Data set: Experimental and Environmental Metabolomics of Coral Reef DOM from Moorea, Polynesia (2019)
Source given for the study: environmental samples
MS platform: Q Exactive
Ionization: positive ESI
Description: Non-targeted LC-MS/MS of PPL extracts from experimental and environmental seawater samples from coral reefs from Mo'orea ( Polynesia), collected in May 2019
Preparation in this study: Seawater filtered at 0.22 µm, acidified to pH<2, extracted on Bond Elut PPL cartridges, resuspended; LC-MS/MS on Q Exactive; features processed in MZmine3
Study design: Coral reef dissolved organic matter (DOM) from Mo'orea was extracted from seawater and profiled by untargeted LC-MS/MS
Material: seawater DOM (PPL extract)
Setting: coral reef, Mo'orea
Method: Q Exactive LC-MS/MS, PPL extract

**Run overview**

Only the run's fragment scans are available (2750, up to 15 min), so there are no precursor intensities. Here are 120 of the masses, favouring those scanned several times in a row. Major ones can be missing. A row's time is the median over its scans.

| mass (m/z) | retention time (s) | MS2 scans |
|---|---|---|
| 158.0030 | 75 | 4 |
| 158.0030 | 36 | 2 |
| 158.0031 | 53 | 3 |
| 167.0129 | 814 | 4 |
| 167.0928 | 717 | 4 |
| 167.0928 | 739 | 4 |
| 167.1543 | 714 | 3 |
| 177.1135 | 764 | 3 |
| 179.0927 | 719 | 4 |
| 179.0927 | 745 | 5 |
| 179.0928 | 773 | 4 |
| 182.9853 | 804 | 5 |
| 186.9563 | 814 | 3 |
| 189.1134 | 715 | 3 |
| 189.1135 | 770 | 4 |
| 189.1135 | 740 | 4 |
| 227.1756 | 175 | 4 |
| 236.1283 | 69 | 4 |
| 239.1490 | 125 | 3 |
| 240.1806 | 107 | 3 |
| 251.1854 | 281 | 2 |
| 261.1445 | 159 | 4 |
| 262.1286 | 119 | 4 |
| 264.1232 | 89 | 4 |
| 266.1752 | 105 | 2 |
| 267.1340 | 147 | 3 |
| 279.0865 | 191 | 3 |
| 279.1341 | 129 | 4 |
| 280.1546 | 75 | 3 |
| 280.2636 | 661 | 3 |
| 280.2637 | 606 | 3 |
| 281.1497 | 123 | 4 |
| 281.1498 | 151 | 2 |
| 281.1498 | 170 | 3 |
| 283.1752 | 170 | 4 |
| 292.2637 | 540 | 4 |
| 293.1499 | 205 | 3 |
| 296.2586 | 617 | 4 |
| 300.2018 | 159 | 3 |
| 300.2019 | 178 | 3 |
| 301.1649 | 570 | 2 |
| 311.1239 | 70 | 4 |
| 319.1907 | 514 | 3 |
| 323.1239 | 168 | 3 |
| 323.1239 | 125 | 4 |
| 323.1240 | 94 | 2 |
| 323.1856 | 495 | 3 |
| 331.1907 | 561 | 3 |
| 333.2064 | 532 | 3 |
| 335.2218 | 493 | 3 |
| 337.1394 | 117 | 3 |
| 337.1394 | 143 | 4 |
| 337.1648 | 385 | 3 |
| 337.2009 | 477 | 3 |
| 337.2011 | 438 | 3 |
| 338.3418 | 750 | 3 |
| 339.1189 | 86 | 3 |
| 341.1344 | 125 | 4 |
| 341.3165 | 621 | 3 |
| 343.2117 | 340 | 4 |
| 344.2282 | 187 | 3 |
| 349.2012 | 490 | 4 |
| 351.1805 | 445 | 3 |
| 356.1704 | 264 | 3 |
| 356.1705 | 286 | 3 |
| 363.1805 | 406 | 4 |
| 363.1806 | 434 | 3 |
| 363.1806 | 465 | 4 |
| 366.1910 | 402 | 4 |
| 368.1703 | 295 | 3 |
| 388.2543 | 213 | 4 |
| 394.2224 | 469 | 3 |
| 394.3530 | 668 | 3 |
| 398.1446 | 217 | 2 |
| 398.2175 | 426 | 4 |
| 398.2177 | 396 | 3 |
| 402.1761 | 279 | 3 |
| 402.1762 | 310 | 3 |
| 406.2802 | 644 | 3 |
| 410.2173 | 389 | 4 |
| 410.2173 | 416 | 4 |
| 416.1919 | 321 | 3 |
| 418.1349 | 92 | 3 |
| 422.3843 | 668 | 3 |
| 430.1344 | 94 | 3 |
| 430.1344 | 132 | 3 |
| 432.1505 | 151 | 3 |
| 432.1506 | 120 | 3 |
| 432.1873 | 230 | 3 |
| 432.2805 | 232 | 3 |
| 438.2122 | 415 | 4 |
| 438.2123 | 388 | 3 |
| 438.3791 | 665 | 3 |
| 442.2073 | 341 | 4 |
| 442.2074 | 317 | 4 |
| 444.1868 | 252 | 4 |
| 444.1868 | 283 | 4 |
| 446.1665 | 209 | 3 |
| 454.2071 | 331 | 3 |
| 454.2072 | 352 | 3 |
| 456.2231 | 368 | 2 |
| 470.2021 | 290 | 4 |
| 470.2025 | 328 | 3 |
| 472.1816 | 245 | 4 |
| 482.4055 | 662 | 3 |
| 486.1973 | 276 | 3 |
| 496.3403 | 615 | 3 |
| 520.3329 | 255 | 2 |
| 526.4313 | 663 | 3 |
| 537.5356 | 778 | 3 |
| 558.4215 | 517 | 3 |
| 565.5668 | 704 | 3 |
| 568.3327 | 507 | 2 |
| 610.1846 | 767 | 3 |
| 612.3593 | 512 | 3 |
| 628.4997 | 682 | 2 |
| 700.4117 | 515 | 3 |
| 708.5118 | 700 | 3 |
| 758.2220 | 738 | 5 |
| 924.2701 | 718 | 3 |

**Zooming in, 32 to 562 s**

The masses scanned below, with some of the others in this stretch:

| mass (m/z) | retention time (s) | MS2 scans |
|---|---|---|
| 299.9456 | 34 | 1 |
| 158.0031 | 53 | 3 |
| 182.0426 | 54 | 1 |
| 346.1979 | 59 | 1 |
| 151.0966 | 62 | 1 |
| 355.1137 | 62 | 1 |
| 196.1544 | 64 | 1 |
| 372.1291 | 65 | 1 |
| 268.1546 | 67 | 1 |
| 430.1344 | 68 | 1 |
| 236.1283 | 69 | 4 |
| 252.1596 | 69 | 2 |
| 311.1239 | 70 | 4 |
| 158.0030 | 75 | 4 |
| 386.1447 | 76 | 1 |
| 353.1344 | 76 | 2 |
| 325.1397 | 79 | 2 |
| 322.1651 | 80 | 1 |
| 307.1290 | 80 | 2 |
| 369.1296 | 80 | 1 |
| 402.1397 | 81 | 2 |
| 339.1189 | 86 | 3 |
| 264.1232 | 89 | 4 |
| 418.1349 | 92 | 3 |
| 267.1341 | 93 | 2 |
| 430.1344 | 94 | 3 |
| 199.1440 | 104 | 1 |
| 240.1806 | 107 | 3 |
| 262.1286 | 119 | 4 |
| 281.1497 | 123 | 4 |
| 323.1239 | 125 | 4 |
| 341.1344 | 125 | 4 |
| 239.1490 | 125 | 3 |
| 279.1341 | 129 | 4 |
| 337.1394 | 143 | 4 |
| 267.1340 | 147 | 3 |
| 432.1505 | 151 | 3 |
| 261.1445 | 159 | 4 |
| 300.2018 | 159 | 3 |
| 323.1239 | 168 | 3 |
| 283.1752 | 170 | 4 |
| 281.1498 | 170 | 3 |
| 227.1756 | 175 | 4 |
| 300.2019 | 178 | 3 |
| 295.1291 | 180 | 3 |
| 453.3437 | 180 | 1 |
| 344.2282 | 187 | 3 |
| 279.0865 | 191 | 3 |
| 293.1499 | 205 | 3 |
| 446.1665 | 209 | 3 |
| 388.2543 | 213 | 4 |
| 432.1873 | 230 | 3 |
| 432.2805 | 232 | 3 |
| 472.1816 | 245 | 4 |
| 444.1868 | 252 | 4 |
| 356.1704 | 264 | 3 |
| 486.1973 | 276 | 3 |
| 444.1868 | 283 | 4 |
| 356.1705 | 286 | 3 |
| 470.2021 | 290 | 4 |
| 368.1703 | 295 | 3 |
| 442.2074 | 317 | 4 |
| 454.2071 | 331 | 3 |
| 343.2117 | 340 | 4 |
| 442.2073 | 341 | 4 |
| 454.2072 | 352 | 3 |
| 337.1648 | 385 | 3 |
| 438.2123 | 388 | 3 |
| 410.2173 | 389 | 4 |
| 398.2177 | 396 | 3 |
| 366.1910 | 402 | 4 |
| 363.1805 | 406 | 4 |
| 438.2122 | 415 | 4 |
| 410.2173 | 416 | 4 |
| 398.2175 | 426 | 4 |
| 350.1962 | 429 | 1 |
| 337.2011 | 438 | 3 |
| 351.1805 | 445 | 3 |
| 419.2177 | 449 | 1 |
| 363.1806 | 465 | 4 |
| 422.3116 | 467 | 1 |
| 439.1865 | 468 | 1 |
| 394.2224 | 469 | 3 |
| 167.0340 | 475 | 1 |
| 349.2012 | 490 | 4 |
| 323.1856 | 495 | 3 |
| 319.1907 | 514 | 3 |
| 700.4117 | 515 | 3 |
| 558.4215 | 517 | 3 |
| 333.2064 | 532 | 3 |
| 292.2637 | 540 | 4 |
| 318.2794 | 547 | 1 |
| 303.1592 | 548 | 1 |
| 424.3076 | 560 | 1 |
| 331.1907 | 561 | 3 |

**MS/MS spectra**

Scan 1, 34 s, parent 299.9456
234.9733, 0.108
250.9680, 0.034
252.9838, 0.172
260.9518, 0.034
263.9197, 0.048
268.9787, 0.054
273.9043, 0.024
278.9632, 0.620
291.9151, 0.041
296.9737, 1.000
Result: Reads as inorganic or metal-containing ion. (p = 0.65)

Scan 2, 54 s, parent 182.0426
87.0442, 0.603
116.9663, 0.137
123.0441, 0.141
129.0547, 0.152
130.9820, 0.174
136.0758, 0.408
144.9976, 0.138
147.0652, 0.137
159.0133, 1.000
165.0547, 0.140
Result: The ion is C6H9NNaO4+. Another ion of the same compound would help confirm this. Much of the strong signal is not assigned to this ion.

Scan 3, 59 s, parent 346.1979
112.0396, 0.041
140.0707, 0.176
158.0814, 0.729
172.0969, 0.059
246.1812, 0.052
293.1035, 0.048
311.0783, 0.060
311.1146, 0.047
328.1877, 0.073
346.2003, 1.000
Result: Mass differences fit H2O to 328.1877. Tentative formulas, best first: C15H28N3O6+, score 0.82. If right, neutral C15H27N3O6, [M+H]+. Under C15H28N3O6+: peaks explained: 328.1877 C15H26N3O5+, 246.1812 C11H24N3O3+, 172.0969 C8H14NO3+, 158.0814 C7H12NO3+, 140.0707 C7H10NO2+, 112.0396 C5H6NO2+.

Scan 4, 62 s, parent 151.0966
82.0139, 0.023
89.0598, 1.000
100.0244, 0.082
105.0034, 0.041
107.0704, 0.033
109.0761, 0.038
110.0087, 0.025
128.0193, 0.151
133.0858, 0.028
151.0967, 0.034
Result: [M+H]+ of C6H14O4, probably Triethylene glycol, OCCOCCOCCO. (p = 0.80). Class: Organooxygen compounds.
Chance of each structure for C6H14O4 [M+H]+:
  Triethylene glycol, OCCOCCOCCO: 0.80
  other: 0.20
Peaks:
  151.0967 = C6H15O4+ (precursor)
  89.0598 = C4H9O2+ (*CCOCCO)

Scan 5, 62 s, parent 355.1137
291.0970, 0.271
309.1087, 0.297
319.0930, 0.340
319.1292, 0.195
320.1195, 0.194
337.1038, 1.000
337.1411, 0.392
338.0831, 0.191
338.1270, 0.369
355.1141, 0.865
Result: Ion C15H19N2O8+, likely [M+H]+ of C15H18N2O8; structure open. (p = 0.85).
Peaks:
  355.1141 = C15H19N2O8+ (precursor)
  337.1038 = C15H17N2O7+ (H2O lost)
  319.0930 = C15H15N2O6+ (2 H2O lost)
  309.1087 = C14H17N2O6+ (CH2O2 lost)
  291.0970 = C14H15N2O5+ (CH2O2 + H2O lost)

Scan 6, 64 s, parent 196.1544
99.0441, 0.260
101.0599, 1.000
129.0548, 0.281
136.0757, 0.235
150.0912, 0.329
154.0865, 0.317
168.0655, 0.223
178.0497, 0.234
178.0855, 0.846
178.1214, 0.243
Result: Ion formula probably C8H22NO4+. This scan alone may not settle the call.

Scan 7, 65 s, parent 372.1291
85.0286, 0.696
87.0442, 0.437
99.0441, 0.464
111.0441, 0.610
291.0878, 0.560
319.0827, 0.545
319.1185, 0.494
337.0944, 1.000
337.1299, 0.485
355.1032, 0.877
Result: The ion is C16H22NO9+. (p = 1.00).
Peaks:
  355.1032 = C16H19O9+ (NH3 lost)
  111.0441 = C6H7O2+
  99.0441 = C5H7O2+
  87.0442 = C4H7O2+
  85.0286 = C4H5O2+

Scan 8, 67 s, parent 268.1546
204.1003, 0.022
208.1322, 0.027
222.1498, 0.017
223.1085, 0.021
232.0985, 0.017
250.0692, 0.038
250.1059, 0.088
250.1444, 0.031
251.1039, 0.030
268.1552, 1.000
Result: Ion C14H22NO4+, likely [M+H]+ of C14H21NO4; structure open.

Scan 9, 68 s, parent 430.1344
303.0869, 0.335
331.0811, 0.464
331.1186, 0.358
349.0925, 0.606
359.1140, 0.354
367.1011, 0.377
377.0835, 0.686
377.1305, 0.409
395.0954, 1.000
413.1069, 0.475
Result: Ion C18H24NO11+, likely [M+NH4]+ of C18H20O11; structure open. (p = 0.97).
Peaks:
  413.1069 = C18H21O11+ (NH3 lost)
  349.0925 = C17H17O8+
  331.0811 = C17H15O7+
  303.0869 = C16H15O6+

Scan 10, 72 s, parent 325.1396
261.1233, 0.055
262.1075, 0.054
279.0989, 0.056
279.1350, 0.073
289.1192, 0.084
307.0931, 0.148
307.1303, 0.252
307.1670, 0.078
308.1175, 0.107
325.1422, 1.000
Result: Mass differences fit H2O to 307.1303, 2 H2O to 289.1192, CH2O2 to 279.1350, C2H6O to 279.0989.

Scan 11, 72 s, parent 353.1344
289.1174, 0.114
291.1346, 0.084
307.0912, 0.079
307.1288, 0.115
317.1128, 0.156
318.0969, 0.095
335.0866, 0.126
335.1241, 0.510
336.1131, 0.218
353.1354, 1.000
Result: Ion formula probably C16H21N2O7+. (p = 0.85).
Peaks:
  353.1354 = C16H21N2O7+ (precursor)
  335.1241 = C16H19N2O6+ (H2O lost)
  318.0969 = C16H16NO6+ (H2O + NH3 lost)
  317.1128 = C16H17N2O5+ (2 H2O lost)
  307.1288 = C15H19N2O5+ (CH2O2 lost)
  291.1346 = C15H19N2O4+ (CH2O3 lost)

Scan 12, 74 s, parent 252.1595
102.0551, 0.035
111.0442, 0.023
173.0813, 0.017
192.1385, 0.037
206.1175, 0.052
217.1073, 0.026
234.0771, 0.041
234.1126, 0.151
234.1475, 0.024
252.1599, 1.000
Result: Ion formula probably C14H22NO3+.

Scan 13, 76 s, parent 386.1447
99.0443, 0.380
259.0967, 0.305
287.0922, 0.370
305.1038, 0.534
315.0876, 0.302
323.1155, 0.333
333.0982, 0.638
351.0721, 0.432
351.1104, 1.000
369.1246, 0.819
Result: Ion C17H24NO9+, likely [M+NH4]+ of C17H20O9; structure open. (p = 0.94).
Peaks:
  333.0982 = C17H17O7+ (2 H2O + NH3 lost)
  315.0876 = C17H15O6+
  287.0922 = C16H15O5+
  259.0967 = C15H15O4+
  99.0443 = C5H7O2+

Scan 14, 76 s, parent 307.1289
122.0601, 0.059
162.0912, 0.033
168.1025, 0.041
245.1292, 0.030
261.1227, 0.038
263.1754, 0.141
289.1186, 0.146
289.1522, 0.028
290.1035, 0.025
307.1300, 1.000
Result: Ion formula probably C15H19N2O5+. (p = 0.81).
Peaks:
  307.1300 = C15H19N2O5+ (precursor)
  290.1035 = C15H16NO5+ (NH3 lost)
  289.1186 = C15H17N2O4+ (H2O lost)
  261.1227 = C14H17N2O3+ (CH2O2 lost)
  245.1292 = C14H17N2O2+ (CH2O3 lost)
  168.1025 = C9H14NO2+
  162.0912 = C10H12NO+
  122.0601 = C7H8NO+

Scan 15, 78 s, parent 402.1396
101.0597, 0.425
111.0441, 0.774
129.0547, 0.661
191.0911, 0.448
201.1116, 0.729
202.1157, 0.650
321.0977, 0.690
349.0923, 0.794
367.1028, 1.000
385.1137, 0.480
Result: Ion C17H24NO10+, likely [M+NH4]+ of C17H20O10; structure open. (p = 0.89).
Peaks:
  385.1137 = C17H21O10+ (NH3 lost)
  367.1028 = C17H19O9+ (H2O + NH3 lost)
  349.0923 = C17H17O8+ (2 H2O + NH3 lost)
  321.0977 = C16H17O7+
  201.1116 = C10H17O4+
  191.0911 = C8H15O5+
  129.0547 = C6H9O3+
  111.0441 = C6H7O2+
  101.0597 = C5H9O2+

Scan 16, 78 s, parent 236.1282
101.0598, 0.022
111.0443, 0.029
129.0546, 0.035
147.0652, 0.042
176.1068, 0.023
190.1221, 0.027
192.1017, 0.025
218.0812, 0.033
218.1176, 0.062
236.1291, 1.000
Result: Ion C13H18NO3+, likely [M+H]+ of C13H17NO3; structure open. (p = 0.86).
Peaks:
  236.1291 = C13H18NO3+ (precursor)
  218.1176 = C13H16NO2+ (H2O lost)
  192.1017 = C11H14NO2+ (C2H4O lost)
  190.1221 = C12H16NO+ (CH2O2 lost)
  176.1068 = C11H14NO+ (C2H4O2 lost)
  129.0546 = C6H9O3+
  111.0443 = C6H7O2+
  101.0598 = C5H9O2+

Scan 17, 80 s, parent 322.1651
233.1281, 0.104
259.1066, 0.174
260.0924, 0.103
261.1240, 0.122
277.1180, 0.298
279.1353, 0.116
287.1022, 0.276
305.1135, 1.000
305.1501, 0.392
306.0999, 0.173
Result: Ion formula probably C17H24NO5+. This scan alone may not settle the call. Much of the strong signal is not assigned to this ion.

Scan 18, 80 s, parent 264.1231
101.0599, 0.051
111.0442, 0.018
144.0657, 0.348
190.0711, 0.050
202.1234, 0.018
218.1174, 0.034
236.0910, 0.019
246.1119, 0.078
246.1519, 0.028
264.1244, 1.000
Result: Ion C14H18NO4+, likely [M+H]+ of C14H17NO4; structure open. (p = 0.76).
Chance of each structure for C14H17NO4 [M+H]+:
  2-morpholin-4-yl-4-oxo-4-phenylbutanoic acid, O=C(CC(C(=O)O)N1CCOCC1)c1ccccc1: 0.31
  other: 0.69
Peaks:
  264.1244 = C14H18NO4+ (precursor)
  246.1119 = C14H16NO3+ (H2O lost)
  218.1174 = C13H16NO2+ (CH2O2 lost)
  202.1234 = C13H16NO+ (CH2O3 lost)
  144.0657 = C6H10NO3+
  111.0442 = C6H7O2+
  101.0599 = C5H9O2+

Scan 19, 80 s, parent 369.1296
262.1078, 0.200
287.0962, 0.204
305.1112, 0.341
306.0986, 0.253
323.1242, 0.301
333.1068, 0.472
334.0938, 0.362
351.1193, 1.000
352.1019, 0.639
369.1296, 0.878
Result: Ion C16H21N2O8+, likely [M+H]+ of C16H20N2O8; structure open. This scan alone may not settle the call. (p = 0.81).
Peaks:
  369.1296 = C16H21N2O8+ (precursor)
  351.1193 = C16H19N2O7+ (H2O lost)
  323.1242 = C15H19N2O6+ (CH2O2 lost)
  305.1112 = C12H19NO8+•
  262.1078 = C14H16NO4+

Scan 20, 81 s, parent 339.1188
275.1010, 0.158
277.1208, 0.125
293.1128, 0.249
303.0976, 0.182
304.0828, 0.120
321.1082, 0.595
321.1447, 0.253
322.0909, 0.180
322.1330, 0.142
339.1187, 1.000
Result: Ion C15H19N2O7+, likely [M+H]+ of C15H18N2O7; structure open. (p = 0.86).
Peaks:
  339.1187 = C15H19N2O7+ (precursor)
  321.1082 = C15H17N2O6+ (H2O lost)
  304.0828 = C15H14NO6+ (H2O + NH3 lost)
  303.0976 = C15H15N2O5+ (2 H2O lost)
  293.1128 = C14H17N2O5+ (CH2O2 lost)
  275.1010 = C11H17NO7+•

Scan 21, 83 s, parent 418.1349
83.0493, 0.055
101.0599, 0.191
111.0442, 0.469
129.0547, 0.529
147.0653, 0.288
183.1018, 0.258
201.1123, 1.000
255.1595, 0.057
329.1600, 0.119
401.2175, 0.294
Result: Ion formula probably C17H24NO11+. (p = 0.58).
Peaks:
  255.1595 = C14H23O4+
  201.1123 = C10H17O4+
  183.1018 = C10H15O3+
  147.0653 = C6H11O4+
  129.0547 = C6H9O3+
  111.0442 = C6H7O2+
  101.0599 = C5H9O2+
  83.0493 = C5H7O+

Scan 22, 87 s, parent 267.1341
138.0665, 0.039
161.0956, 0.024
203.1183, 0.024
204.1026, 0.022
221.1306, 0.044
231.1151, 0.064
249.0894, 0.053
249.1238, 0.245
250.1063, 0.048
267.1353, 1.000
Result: The ion is C13H19N2O4+.

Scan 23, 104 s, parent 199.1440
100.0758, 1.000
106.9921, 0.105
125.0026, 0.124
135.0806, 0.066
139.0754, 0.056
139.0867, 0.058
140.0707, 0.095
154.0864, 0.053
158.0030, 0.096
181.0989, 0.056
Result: The ion is C10H19N2O2+. (p = 0.98).
Peaks:
  154.0864 = C8H12NO2+ (C2H7N lost)
  140.0707 = C7H10NO2+ (C3H9N lost)
  139.0867 = C7H11N2O+ (C3H8O lost)
  139.0754 = C8H11O2+ (C2H8N2 lost)
  135.0806 = C9H11O+
  100.0758 = C5H10NO+ (C5H9NO lost)

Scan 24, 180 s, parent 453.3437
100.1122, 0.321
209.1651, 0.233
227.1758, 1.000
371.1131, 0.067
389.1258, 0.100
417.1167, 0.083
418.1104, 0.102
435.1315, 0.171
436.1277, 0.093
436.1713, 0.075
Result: Ion formula probably C24H45N4O4+. (p = 0.86).
Peaks:
  227.1758 = C12H23N2O2+
  209.1651 = C12H21N2O+
  100.1122 = C6H14N+

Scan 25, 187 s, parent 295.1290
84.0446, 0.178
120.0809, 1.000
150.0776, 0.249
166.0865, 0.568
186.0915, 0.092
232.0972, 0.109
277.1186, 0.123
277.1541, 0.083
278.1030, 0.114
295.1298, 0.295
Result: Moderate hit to Glutamylphenylalanine, NC(CCC(=O)NC(Cc1ccccc1)C(=O)O)C(=O)O; C14H18N2O5 as [M+H]+. The formula is firmer than the structure. Class: Carboxylic acids and derivatives.
Peaks:
  295.1298 = C14H19N2O5+ (precursor)
  278.1030 = C14H16NO5+ (NH3 lost)
  232.0972 = C13H14NO3+ (CH5NO2 lost)
  186.0915 = C12H12NO+
  166.0865 = C9H12NO2+
  120.0809 = C8H10N+
  84.0446 = C4H6NO+

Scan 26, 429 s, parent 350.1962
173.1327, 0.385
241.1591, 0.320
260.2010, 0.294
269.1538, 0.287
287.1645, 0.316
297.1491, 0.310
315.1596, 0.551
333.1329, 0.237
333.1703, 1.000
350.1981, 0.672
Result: The ion is C19H28NO5+. (p = 0.99).
Peaks:
  350.1981 = C19H28NO5+ (precursor)
  333.1703 = C19H25O5+ (NH3 lost)
  315.1596 = C19H23O4+ (H2O + NH3 lost)
  297.1491 = C19H21O3+ (2 H2O + NH3 lost)
  287.1645 = C18H23O3+ (CH5NO2 lost)
  269.1538 = C18H21O2+
  260.2010 = C17H26NO+ (C2H2O4 lost)
  241.1591 = C17H21O+
  173.1327 = C13H17+

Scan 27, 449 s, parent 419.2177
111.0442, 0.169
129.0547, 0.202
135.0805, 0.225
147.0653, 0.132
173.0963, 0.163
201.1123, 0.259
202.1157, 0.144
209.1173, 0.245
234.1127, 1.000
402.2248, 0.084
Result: Ion C22H31N2O6+, likely [M+NH4]+ of C22H27NO6; structure open. (p = 0.82). Class: Benzene and substituted derivatives.
Chance of each structure for C22H27NO6 [M+NH4]+:
  CC(C)(c1ccc(OCC(O)CO)cc1)c1ccc(OCC2CNC(=O)O2)cc1 (in silico): 0.16
  other: 0.84
Peaks:
  234.1127 = C13H16NO3+
  209.1173 = C12H17O3+
  201.1123 = C10H17O4+
  173.0963 = C12H13O+
  147.0653 = C6H11O4+
  135.0805 = C9H11O+
  129.0547 = C6H9O3+
  111.0442 = C6H7O2+

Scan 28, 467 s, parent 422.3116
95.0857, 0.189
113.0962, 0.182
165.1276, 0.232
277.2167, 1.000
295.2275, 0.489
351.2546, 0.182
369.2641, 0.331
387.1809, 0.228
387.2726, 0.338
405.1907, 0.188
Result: Ion C21H44NO7+, likely [M+NH4]+ of C21H40O7; structure open. (p = 0.97). Class: Fatty Acyls.
Peaks:
  369.2641 = C21H37O5+ (2 H2O + NH3 lost)
  295.2275 = C18H31O3+
  277.2167 = C18H29O2+
  165.1276 = C11H17O+
  113.0962 = C7H13O+
  95.0857 = C7H11+

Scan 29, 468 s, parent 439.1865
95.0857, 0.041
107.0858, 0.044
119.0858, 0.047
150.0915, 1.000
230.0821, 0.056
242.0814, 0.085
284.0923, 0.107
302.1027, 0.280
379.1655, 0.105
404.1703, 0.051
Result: Ion formula probably C24H27N2O6+. (p = 0.75).
Peaks:
  379.1655 = C22H23N2O4+ (C2H4O2 lost)
  302.1027 = C16H16NO5+
  284.0923 = C16H14NO4+
  242.0814 = C14H12NO3+
  230.0821 = C13H12NO3+
  150.0915 = C9H12NO+
  119.0858 = C9H11+
  107.0858 = C8H11+
  95.0857 = C7H11+

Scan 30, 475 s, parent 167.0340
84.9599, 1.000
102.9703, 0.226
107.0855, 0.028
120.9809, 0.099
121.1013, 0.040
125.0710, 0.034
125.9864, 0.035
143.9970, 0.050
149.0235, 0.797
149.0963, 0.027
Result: Ion C8H7O4+, likely [M+H]+ of C8H6O4; structure open. Much of the strong signal is not assigned to this ion.

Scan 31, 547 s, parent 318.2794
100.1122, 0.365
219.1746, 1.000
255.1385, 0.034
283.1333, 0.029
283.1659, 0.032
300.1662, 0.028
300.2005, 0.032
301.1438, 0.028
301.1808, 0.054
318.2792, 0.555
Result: The ion is C21H36NO+. (p = 1.00).
Peaks:
  318.2792 = C21H36NO+ (precursor)
  219.1746 = C15H23O+ (C6H13N lost)
  100.1122 = C6H14N+

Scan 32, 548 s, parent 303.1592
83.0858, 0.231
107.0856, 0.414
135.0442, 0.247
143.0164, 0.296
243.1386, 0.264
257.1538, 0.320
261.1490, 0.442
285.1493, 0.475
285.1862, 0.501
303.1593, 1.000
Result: The ion is C18H23O4+. (p = 1.00).
Peaks:
  303.1593 = C18H23O4+ (precursor)
  285.1493 = C18H21O3+ (H2O lost)
  261.1490 = C16H21O3+ (C2H2O lost)
  257.1538 = C17H21O2+ (CH2O2 lost)
  243.1386 = C16H19O2+ (C2H4O2 lost)
  135.0442 = C8H7O2+
  107.0856 = C8H11+
  83.0858 = C6H11+

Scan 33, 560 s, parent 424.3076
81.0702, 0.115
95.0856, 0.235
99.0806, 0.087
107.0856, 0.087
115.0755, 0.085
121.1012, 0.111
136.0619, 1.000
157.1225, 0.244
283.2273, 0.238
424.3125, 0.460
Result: Fragments with one fitting formula: 157.1225 C9H17O2+, 136.0619 C5H6N5+, 121.1012 C9H13+, 115.0755 C6H11O2+, 107.0856 C8H11+, 99.0806 C6H11O+, 95.0856 C7H11+, 81.0702 C6H9+.

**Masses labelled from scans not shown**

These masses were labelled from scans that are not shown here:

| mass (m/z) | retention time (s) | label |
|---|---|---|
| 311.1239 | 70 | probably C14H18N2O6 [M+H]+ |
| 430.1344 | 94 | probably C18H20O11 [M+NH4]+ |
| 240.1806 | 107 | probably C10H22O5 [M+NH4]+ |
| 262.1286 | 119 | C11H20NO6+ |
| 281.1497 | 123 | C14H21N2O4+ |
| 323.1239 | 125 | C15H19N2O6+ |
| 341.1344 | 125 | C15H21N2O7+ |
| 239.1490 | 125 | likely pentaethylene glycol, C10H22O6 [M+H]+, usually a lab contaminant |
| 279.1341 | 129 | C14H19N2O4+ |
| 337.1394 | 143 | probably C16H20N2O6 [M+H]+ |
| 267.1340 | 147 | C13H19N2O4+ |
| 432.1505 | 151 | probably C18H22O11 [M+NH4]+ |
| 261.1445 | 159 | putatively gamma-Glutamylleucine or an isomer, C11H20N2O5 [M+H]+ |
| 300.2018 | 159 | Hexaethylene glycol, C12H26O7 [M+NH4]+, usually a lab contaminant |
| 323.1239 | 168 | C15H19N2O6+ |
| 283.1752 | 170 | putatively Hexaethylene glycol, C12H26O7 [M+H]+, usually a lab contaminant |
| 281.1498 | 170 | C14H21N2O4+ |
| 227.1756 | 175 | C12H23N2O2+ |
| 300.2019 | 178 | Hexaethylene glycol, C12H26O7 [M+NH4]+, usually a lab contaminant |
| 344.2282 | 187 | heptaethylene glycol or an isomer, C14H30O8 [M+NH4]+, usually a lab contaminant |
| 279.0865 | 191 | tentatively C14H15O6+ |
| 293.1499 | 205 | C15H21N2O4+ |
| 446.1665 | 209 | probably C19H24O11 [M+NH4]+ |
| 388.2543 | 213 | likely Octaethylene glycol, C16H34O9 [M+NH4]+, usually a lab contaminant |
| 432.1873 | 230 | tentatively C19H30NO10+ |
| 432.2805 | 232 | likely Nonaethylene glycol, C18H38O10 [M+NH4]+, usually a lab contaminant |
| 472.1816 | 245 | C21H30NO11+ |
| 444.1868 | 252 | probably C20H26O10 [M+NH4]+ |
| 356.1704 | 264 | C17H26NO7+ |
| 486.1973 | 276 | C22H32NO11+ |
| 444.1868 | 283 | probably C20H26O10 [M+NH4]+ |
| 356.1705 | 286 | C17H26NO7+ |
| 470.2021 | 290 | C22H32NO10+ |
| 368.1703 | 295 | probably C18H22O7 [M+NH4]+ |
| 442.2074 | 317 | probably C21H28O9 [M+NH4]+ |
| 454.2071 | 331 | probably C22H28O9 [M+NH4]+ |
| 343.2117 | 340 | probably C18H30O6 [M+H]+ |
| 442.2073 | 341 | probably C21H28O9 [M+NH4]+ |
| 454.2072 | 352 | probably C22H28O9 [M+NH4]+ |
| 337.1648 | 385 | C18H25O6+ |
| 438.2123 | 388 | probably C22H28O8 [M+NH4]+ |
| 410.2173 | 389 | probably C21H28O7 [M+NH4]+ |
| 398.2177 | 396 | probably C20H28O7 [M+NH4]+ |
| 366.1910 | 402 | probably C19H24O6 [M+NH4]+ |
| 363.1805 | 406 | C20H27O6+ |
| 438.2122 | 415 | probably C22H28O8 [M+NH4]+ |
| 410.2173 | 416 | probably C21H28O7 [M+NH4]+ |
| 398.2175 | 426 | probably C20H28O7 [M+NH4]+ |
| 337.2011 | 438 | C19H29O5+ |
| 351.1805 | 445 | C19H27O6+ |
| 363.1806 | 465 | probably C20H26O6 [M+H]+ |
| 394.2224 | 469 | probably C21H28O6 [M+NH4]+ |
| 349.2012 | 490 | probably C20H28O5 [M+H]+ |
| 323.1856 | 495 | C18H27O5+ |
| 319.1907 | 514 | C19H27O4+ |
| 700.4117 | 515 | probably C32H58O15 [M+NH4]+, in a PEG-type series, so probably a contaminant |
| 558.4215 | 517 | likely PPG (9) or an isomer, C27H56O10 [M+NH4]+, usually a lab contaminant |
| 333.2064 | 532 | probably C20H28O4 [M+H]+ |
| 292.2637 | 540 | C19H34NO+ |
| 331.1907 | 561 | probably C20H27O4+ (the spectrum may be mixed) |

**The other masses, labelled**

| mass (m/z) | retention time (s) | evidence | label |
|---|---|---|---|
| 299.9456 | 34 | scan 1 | probably an inorganic or metal-containing ion |
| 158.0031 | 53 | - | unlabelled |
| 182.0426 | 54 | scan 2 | probably C6H9NNaO4+ (the spectrum may be mixed) |
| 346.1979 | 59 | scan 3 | unlabelled |
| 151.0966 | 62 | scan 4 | likely Triethylene glycol, C6H14O4 [M+H]+, usually a lab contaminant |
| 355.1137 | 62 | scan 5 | probably C15H18N2O8 [M+H]+ |
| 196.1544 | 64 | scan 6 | tentatively C8H22NO4+ |
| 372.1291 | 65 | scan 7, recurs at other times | C16H22NO9+ (perhaps background, or a peak's tail) |
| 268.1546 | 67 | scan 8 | probably C14H21NO4 [M+H]+ |
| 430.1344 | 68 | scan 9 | probably C18H20O11 [M+NH4]+ |
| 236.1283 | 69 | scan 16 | probably C13H17NO3 [M+H]+ |
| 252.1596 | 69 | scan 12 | tentatively C14H22NO3+ |
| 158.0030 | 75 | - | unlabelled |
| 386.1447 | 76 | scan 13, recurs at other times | probably C17H20O9 [M+NH4]+ (perhaps background, or a peak's tail) |
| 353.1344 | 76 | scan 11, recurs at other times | tentatively C16H21N2O7+ (perhaps background, or a peak's tail) |
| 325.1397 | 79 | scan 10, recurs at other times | unlabelled (perhaps background, or a peak's tail) |
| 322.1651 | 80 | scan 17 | tentatively C17H24NO5+ (the spectrum may be mixed) |
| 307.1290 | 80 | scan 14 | tentatively C15H19N2O5+ |
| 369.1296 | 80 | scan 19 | probably C16H20N2O8 [M+H]+ |
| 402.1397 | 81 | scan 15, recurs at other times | probably C17H20O10 [M+NH4]+ (perhaps background, or a peak's tail) |
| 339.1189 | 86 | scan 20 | probably C15H18N2O7 [M+H]+ |
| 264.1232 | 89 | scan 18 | probably C14H17NO4 [M+H]+ |
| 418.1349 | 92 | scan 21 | tentatively C17H24NO11+ |
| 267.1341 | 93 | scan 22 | probably C13H19N2O4+ |
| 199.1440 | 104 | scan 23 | C10H19N2O2+ |
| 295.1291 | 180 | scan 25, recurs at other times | tentatively Glutamylphenylalanine or an isomer, C14H18N2O5 [M+H]+ (perhaps background, or a peak's tail) |
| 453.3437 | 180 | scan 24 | tentatively C24H45N4O4+ |
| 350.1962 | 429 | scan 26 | C19H28NO5+ |
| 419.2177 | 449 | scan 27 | probably C22H27NO6 [M+NH4]+ |
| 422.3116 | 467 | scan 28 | probably C21H40O7 [M+NH4]+ |
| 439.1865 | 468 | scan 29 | tentatively C24H27N2O6+ |
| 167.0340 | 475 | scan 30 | probably C8H6O4 [M+H]+ (the spectrum may be mixed) |
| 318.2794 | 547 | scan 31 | C21H36NO+ |
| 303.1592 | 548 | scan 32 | C18H23O4+ |
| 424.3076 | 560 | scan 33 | unlabelled |